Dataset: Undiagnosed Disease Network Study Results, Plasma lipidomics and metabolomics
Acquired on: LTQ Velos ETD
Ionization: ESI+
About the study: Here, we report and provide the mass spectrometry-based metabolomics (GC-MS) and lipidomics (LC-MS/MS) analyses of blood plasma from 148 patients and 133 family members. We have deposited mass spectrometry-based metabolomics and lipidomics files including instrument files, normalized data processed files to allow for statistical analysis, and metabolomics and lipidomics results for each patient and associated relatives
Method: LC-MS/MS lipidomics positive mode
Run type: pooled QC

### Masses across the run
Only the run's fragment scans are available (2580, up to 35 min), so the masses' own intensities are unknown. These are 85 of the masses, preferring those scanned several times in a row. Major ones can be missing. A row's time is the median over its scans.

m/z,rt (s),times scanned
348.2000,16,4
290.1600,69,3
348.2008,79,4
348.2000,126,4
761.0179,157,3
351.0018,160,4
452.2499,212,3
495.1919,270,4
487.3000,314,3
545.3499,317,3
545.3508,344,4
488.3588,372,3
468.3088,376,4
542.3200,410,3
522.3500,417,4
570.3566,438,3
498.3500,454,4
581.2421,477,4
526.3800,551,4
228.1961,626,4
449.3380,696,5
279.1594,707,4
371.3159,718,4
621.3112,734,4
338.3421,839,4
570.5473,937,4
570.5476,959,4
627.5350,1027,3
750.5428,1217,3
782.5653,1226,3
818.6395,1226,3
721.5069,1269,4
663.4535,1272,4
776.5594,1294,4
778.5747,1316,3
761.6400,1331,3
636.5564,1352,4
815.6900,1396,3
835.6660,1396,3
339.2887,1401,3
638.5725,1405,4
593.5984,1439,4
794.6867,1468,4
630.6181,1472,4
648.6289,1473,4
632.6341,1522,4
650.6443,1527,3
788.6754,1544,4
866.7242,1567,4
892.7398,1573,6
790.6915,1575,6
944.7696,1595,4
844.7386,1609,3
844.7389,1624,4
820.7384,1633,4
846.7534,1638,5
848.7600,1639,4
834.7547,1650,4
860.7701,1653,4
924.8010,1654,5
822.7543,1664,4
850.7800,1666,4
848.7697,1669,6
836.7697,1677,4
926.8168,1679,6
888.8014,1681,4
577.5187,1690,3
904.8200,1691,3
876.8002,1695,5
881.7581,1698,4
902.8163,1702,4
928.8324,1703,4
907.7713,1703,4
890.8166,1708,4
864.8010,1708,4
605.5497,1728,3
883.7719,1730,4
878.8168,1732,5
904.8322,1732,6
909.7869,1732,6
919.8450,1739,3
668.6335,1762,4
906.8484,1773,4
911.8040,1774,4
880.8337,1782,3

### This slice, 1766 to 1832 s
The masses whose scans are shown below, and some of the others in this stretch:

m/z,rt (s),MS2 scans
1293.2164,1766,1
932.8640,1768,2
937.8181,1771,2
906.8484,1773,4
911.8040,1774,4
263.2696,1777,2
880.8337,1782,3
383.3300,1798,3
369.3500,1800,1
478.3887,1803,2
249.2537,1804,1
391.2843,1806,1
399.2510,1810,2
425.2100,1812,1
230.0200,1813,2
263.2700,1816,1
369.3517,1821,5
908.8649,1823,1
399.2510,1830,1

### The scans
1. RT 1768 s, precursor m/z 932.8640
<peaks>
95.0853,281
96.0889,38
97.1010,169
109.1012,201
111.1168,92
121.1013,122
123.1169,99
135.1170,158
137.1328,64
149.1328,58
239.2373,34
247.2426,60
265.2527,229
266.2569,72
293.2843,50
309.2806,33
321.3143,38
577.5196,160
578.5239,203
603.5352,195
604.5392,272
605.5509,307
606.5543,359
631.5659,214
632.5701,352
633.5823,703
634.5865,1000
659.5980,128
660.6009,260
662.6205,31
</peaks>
Lipid: TG 56:2 (C59H110O6, [M+NH4]+).
Annotated peaks: 95.0853: C7H11+; 97.1010: C7H13+; 109.1012: C8H13+; 111.1168: C8H15+; 121.1013: C9H13+; 123.1169: C9H15+; 135.1170: C10H15+; 137.1328: C10H17+; 149.1328: C11H17+; 247.2426: C18H31+; 265.2527: C18H33O+; 293.2843: C20H37O+; 577.5196: C37H69O4+; 603.5352: C39H71O4+; 605.5509: C39H73O4+; 631.5659: C41H75O4+; 633.5823: C41H77O4+; 659.5980: C43H79O4+

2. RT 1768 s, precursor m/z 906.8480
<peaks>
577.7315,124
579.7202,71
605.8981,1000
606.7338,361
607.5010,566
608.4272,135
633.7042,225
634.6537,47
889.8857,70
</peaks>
Best ion formula, uncertain: C57H112NO6+. Much of the strong signal is not assigned to this ion.

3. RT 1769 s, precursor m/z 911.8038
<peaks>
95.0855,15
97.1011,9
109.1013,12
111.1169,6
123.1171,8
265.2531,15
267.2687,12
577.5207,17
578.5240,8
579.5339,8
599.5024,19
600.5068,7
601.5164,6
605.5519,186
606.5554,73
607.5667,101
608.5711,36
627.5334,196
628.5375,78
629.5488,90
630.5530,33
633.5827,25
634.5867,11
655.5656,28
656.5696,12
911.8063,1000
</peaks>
Ion C57H108NaO6+, likely [M+Na]+ of C57H108O6; structure open.
Annotated peaks: 95.0855: C7H11+; 97.1011: C7H13+; 109.1013: C8H13+; 265.2531: C18H33O+; 267.2687: C18H35O+; 577.5207: C37H69O4+; 599.5024: C37H68NaO4+; 605.5519: C39H73O4+; 627.5334: C39H72NaO4+; 655.5656: C41H76NaO4+; 911.8063: C57H108NaO6+ precursor

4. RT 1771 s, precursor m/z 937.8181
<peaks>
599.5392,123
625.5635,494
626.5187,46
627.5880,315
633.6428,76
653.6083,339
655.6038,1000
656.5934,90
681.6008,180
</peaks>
Elutes with scan 1, and the two masses fit one molecule, C59H110O6, as [M+NH4]+ there and [M+Na]+ here. The ion is then C59H110NaO6+.
Annotated peaks: 653.6083: C41H81O5+

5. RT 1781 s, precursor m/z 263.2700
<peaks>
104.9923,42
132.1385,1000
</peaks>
Best ion formula, uncertain: C14H35N2O2+.
Annotated peaks: 132.1385: C7H18NO+

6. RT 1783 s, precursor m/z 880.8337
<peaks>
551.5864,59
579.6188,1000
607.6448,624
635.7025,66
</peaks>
Best ion formula, uncertain: C55H110NO6+.

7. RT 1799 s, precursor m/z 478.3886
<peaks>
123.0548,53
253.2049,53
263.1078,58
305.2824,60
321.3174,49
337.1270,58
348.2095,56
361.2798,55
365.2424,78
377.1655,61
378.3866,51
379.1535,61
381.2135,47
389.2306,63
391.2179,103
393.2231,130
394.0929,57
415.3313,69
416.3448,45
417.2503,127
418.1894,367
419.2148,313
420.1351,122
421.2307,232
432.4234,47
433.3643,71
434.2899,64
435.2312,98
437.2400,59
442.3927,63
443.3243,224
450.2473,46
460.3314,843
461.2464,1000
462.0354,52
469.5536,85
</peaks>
Best ion formula, uncertain: C29H52NO4+. This scan alone may not settle the call.

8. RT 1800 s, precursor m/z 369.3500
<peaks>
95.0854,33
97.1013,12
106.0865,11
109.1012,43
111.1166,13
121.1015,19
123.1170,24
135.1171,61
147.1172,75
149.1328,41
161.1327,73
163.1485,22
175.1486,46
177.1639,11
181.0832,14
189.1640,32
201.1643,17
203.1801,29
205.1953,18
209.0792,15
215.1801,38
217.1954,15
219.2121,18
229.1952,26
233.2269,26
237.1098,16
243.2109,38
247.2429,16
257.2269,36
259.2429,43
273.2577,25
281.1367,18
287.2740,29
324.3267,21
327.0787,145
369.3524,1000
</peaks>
Tentatively Cholesterol, CC(C)CCCC(C)C1CCC2C3CC=C4CC(O)CCC4(C)C3CCC12C (C27H46O, [M+H-H2O]+).
Chance of each structure for C27H46O [M+H-H2O]+: 0.59 Cholesterol, CC(C)CCCC(C)C1CCC2C3CC=C4CC(O)CCC4(C)C3CCC12C; 0.41 other
Annotated peaks: 95.0854: C7H11+; 97.1013: C7H13+; 109.1012: C8H13+; 111.1166: C8H15+; 121.1015: C9H13+; 123.1170: C9H15+; 135.1171: C10H15+; 147.1172: C11H15+; 149.1328: C11H17+; 161.1327: C12H17+; 163.1485: C12H19+; 175.1486: C13H19+; 177.1639: C13H21+; 189.1640: C14H21+; 201.1643: C15H21+; 203.1801: C15H23+; 205.1953: C15H25+; 215.1801: C16H23+; 217.1954: C16H25+; 229.1952: C17H25+; 233.2269: C17H29+; 243.2109: C18H27+; 247.2429: C18H31+; 257.2269: C19H29+; 259.2429: C19H31+; 273.2577: C20H33+ loss of C7H12; 287.2740: C21H35+ loss of C6H10; 369.3524: C27H45+ precursor

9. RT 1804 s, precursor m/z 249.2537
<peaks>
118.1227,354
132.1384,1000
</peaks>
Small ions: 132.1384 C7H18NO+, 118.1227 C6H16NO+. No confident formula. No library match.

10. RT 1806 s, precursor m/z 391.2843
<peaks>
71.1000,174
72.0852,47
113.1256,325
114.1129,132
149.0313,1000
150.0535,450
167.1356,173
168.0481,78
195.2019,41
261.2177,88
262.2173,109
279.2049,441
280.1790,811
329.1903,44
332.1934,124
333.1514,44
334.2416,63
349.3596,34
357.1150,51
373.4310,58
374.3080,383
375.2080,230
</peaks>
Best ion formula, uncertain: C24H39O4+. This scan alone may not settle the call. Much of the strong signal is not assigned to this ion.

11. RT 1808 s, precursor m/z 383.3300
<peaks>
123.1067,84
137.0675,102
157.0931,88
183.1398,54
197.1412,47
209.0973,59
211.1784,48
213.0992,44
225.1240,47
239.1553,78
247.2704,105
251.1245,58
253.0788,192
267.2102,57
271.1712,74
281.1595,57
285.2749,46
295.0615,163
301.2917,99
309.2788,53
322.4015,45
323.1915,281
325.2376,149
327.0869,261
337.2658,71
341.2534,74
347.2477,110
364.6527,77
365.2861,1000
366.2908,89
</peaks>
Best ion formula, uncertain: C27H43O+. This scan alone may not settle the call.

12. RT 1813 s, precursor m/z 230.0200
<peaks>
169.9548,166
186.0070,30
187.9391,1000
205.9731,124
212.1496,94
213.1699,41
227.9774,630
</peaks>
Reads as inorganic or metal-containing ion. This scan alone may not settle the call.

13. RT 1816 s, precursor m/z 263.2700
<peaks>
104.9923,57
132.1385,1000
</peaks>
Best ion formula, uncertain: C14H35N2O2+.
Annotated peaks: 132.1385: C7H18NO+

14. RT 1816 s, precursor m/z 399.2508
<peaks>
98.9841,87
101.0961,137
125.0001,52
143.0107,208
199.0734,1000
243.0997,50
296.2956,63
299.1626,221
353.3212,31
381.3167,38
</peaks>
[M+H]+ of C18H39O7P. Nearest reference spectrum Tri(butoxyethyl)phosphate, CCCCOCCOP(=O)(OCCOCCCC)OCCOCCCC; the fit is partial, so an isomer is as likely.
Annotated peaks: 98.9841: H4O4P+; 101.0961: C6H13O+; 125.0001: C2H6O4P+; 143.0107: C2H8O5P+; 199.0734: C6H16O5P+; 243.0997: C8H20O6P+; 299.1626: C12H28O6P+

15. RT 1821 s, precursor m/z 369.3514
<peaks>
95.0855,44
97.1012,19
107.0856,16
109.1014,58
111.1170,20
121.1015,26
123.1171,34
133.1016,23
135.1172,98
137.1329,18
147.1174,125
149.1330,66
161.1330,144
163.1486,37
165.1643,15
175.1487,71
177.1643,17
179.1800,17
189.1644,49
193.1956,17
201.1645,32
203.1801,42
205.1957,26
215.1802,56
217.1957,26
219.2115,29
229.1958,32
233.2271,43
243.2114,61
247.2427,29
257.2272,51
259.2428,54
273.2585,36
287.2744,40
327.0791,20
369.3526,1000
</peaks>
The ion is C27H45+. Likely class: Steroids and steroid derivatives.
Annotated peaks: 95.0855: C7H11+; 97.1012: C7H13+; 107.0856: C8H11+; 109.1014: C8H13+; 111.1170: C8H15+; 121.1015: C9H13+; 123.1171: C9H15+; 133.1016: C10H13+; 135.1172: C10H15+; 137.1329: C10H17+; 147.1174: C11H15+; 149.1330: C11H17+; 161.1330: C12H17+; 163.1486: C12H19+; 165.1643: C12H21+; 175.1487: C13H19+; 177.1643: C13H21+; 179.1800: C13H23+; 189.1644: C14H21+; 193.1956: C14H25+; 201.1645: C15H21+; 203.1801: C15H23+; 205.1957: C15H25+; 215.1802: C16H23+; 217.1957: C16H25+; 219.2115: C16H27+; 229.1958: C17H25+; 233.2271: C17H29+; 243.2114: C18H27+; 247.2427: C18H31+; 257.2272: C19H29+; 259.2428: C19H31+; 273.2585: C20H33+ loss of C7H12; 287.2744: C21H35+ loss of C6H10; 369.3526: C27H45+ precursor

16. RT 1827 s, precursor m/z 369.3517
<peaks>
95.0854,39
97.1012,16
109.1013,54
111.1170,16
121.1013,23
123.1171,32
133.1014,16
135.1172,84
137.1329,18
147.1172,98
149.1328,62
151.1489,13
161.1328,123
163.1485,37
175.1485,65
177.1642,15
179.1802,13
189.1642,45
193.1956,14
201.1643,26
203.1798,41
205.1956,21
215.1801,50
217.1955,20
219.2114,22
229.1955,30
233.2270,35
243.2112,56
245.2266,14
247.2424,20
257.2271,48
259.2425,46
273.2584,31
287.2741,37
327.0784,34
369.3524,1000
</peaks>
The ion is C27H45+.
Annotated peaks: 95.0854: C7H11+; 97.1012: C7H13+; 109.1013: C8H13+; 111.1170: C8H15+; 121.1013: C9H13+; 123.1171: C9H15+; 133.1014: C10H13+; 135.1172: C10H15+; 137.1329: C10H17+; 147.1172: C11H15+; 149.1328: C11H17+; 151.1489: C11H19+; 161.1328: C12H17+; 163.1485: C12H19+; 175.1485: C13H19+; 177.1642: C13H21+; 179.1802: C13H23+; 189.1642: C14H21+; 193.1956: C14H25+; 201.1643: C15H21+; 203.1798: C15H23+; 205.1956: C15H25+; 215.1801: C16H23+; 217.1955: C16H25+; 219.2114: C16H27+; 229.1955: C17H25+; 233.2270: C17H29+; 243.2112: C18H27+; 245.2266: C18H29+; 247.2424: C18H31+; 257.2271: C19H29+; 259.2425: C19H31+; 273.2584: C20H33+ loss of C7H12; 287.2741: C21H35+ loss of C6H10; 369.3524: C27H45+ precursor

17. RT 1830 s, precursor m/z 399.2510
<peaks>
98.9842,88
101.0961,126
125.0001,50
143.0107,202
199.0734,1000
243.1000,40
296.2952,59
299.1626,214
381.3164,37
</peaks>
Level 3: C18H39O7P | [M+H]+ | Tri(butoxyethyl)phosphate or isomer | CCCCOCCOP(=O)(OCCOCCCC)OCCOCCCC.
Annotated peaks: 98.9842: H4O4P+; 101.0961: C6H13O+; 125.0001: C2H6O4P+; 143.0107: C2H8O5P+; 199.0734: C6H16O5P+; 243.1000: C8H20O6P+; 299.1626: C12H28O6P+

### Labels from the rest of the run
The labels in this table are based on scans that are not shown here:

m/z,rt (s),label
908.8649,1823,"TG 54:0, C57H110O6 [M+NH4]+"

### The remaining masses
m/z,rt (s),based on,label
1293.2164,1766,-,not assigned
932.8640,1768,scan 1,"TG 56:2, C59H110O6 [M+NH4]+"
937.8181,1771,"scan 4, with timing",probably [M+Na]+ of the molecule that gives 932.8640 (TG 56:2)
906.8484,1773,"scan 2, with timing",probably [M+NH4]+ of the molecule that gives 911.8040 (C57H108O6)
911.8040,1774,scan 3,probably C57H108O6 [M+Na]+
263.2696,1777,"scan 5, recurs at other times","tentatively C14H35N2O2+ (perhaps background, or a peak's tail)"
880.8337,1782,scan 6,tentatively C55H110NO6+
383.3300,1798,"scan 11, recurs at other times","tentatively C27H43O+ (perhaps background, or a peak's tail)"
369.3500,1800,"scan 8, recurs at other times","tentatively Cholesterol, C27H46O [M+H-H2O]+ (perhaps background, or a peak's tail)"
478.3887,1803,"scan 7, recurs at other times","tentatively C29H52NO4+ (perhaps background, or a peak's tail)"
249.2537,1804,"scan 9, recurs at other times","not assigned (perhaps background, or a peak's tail)"
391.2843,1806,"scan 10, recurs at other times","tentatively C24H39O4+ (the spectrum may be mixed) (perhaps background, or a peak's tail)"
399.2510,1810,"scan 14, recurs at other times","tentatively Tri(butoxyethyl)phosphate or an isomer, C18H39O7P [M+H]+, usually a lab contaminant (perhaps background, or a peak's tail)"
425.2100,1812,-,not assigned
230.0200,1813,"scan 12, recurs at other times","probably an inorganic or metal-containing ion (perhaps background, or a peak's tail)"
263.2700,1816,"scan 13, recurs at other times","tentatively C14H35N2O2+ (perhaps background, or a peak's tail)"
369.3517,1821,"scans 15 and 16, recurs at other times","C27H45+ (perhaps background, or a peak's tail)"
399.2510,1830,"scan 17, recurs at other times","tentatively Tri(butoxyethyl)phosphate or an isomer, C18H39O7P [M+H]+, usually a lab contaminant (perhaps background, or a peak's tail)"

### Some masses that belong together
- At 1768 s, 2 masses probably come from one molecule, TG 56:2 (C59H110O6): 932.8640 [M+NH4]+ and 937.8181 [M+Na]+.
- At 1774 s, 2 masses probably come from one molecule, C57H108O6: 911.8040 [M+Na]+ and 906.8484 [M+NH4]+.